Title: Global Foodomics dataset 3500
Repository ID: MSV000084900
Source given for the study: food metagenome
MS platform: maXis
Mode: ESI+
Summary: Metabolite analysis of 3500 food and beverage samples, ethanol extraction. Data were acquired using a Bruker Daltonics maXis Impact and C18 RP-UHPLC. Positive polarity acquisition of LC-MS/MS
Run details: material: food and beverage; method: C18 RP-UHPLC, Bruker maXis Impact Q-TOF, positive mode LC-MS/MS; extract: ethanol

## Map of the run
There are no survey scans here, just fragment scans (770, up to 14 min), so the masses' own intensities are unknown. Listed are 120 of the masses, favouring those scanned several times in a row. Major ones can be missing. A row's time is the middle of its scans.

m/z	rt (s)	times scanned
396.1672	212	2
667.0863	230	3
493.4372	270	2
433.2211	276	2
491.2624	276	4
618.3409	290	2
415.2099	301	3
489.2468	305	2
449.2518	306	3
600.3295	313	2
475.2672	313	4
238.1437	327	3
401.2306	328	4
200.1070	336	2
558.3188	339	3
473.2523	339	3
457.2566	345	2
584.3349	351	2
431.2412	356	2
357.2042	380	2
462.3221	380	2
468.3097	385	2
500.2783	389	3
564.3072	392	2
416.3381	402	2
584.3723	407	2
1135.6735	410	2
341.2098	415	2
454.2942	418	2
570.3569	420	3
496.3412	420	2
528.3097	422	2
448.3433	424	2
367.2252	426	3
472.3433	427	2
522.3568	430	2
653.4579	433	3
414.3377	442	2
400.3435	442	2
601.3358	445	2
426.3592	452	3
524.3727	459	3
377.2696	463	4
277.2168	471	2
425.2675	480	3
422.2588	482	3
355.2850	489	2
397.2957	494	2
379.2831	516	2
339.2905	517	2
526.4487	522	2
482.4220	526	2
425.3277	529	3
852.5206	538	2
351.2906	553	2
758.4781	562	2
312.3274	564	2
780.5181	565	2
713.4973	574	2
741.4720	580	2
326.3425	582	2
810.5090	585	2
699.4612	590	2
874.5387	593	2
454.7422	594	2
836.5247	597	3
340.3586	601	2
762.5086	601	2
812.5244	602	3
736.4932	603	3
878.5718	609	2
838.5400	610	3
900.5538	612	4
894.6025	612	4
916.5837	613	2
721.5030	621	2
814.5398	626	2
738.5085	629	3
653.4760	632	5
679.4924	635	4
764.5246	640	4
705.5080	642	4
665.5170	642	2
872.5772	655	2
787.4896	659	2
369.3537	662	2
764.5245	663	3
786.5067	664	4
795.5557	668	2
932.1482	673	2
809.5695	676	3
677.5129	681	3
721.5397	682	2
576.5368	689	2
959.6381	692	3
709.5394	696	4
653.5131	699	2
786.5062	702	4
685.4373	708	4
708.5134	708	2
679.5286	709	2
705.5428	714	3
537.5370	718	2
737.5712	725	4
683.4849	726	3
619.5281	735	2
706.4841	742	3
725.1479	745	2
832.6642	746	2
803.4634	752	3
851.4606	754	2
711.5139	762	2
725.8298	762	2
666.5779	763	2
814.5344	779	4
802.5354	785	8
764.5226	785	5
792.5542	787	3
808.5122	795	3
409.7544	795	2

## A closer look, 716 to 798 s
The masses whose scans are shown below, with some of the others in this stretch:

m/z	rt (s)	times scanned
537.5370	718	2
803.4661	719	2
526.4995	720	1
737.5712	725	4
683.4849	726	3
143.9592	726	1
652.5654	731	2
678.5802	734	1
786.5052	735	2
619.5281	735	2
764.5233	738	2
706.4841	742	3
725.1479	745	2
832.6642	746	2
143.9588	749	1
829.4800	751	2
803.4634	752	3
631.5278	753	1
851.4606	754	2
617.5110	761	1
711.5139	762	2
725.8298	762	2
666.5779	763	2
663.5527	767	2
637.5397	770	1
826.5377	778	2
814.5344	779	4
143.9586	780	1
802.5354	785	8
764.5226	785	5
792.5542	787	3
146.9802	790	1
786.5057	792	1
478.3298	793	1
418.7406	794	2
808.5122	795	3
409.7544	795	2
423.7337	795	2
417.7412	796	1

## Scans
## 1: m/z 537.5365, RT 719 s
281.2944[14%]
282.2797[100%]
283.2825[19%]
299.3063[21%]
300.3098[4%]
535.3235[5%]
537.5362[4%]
Fragments: 299.3063 C18H39N2O+, 282.2797 C18H36NO+. Tentatively N-[2-(hexadecanoylamino)ethyl]hexadecanamide, CCCCCCCCCCCCCCCC(=O)NCCNC(=O)CCCCCCCCCCCCCCC or a related isomer (C34H68N2O2, [M+H]+). Class: Fatty Acyls.

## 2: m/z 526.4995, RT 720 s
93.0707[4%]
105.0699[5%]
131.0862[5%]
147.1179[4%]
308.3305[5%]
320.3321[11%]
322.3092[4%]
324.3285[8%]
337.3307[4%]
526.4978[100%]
Assigned product ions: 320.3321 C22H42N+, 131.0862 C10H11+. Tentative composition C36H64NO+.

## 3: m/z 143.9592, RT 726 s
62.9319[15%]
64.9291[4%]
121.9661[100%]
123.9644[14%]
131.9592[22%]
Likely inorganic or metal-containing ion.

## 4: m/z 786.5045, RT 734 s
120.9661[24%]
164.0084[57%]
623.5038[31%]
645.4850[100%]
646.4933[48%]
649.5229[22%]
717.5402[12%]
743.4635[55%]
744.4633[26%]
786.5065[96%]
Peaks explained: 743.4635 C41H69NaO8P+, 164.0084 C2H8NNaO4P+. The ion is C43H74NNaO8P+.

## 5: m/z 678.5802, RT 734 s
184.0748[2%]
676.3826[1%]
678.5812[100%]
Tentative composition C38H81NO6P+. This scan alone may not settle the call.

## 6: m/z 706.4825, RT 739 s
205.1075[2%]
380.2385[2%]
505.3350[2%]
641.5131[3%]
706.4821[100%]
Tentative composition C40H69NO7P+. This scan alone may not settle the call.

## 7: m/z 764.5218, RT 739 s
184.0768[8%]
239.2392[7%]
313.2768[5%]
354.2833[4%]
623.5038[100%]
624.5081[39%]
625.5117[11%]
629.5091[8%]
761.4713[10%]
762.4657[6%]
The ion is C43H75NO8P+. This scan alone may not settle the call.

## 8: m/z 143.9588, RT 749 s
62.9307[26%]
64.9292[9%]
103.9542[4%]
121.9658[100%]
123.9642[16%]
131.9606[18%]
Likely inorganic or metal-containing ion.

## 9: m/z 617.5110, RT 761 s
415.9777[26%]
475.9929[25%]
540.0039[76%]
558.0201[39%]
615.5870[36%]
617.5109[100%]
Likely inorganic or metal-containing ion. This scan alone may not settle the call.

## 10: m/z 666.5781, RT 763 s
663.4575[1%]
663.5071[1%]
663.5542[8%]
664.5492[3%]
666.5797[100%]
Likely inorganic or metal-containing ion.

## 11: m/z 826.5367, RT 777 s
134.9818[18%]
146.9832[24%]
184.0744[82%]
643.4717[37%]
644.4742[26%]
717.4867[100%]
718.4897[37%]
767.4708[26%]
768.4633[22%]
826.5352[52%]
A weak lead: PC 38:7, C46H78NO8P, [M+Na]+. This ion alone may not settle the call.

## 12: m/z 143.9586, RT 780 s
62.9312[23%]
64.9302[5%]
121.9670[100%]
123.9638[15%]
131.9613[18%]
Likely inorganic or metal-containing ion.

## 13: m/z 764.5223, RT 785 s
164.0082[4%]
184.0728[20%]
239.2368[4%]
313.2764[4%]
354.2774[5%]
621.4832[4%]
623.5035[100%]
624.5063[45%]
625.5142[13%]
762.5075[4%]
Fragment formulas: 354.2774 C17H41NO4P+, 239.2368 C16H31O+. The ion is C43H75NO8P+.

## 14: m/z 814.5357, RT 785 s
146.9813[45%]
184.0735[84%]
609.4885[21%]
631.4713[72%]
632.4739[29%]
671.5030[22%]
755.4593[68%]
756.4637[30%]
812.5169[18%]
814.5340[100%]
Tentative composition C45H78NNaO8P+. Class: Glycerophospholipids.

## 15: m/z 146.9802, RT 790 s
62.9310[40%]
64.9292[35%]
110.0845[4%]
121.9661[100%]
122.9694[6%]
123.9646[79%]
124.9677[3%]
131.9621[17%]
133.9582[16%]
Likely inorganic or metal-containing ion.

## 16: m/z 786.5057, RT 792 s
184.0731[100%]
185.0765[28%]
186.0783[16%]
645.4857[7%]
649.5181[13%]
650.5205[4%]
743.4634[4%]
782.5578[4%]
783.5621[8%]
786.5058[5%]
The ion is C43H74NNaO8P+. Class: Glycerophospholipids. This scan alone may not settle the call.

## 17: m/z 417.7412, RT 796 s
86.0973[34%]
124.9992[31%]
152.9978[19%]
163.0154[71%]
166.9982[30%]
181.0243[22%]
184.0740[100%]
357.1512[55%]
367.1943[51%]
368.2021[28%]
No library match. No formula scored well. Fragments with one fitting formula: 86.0973 C5H12N+.

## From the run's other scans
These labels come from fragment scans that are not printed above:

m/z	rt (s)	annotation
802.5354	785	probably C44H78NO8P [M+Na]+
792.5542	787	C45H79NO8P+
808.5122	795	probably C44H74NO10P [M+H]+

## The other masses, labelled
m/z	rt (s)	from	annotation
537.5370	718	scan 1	tentatively N-[2-(hexadecanoylamino)ethyl]hexadecanamide or an isomer, C34H68N2O2 [M+H]+, usually a lab contaminant
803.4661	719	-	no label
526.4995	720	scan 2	tentatively C36H64NO+
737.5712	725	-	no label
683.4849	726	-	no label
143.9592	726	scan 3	probably an inorganic or metal-containing ion
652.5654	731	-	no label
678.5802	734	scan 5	tentatively C38H81NO6P+
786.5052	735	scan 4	probably C43H74NNaO8P+
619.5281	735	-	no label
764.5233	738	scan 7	probably C43H75NO8P+
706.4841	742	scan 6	tentatively C40H69NO7P+
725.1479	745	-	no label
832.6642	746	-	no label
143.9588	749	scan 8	probably an inorganic or metal-containing ion
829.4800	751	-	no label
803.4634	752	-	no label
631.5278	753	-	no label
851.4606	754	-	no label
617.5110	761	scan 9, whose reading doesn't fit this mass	no label
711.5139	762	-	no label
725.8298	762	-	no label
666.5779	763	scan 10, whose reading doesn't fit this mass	no label
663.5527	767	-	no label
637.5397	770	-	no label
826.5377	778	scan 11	tentatively PC 38:7, C46H78NO8P [M+Na]+
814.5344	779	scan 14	tentatively C45H78NNaO8P+
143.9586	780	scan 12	probably an inorganic or metal-containing ion
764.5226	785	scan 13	probably C43H75NO8P+
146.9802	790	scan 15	probably an inorganic or metal-containing ion
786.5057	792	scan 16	probably C43H74NNaO8P+
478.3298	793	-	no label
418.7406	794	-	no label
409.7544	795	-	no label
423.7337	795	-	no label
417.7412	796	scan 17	no label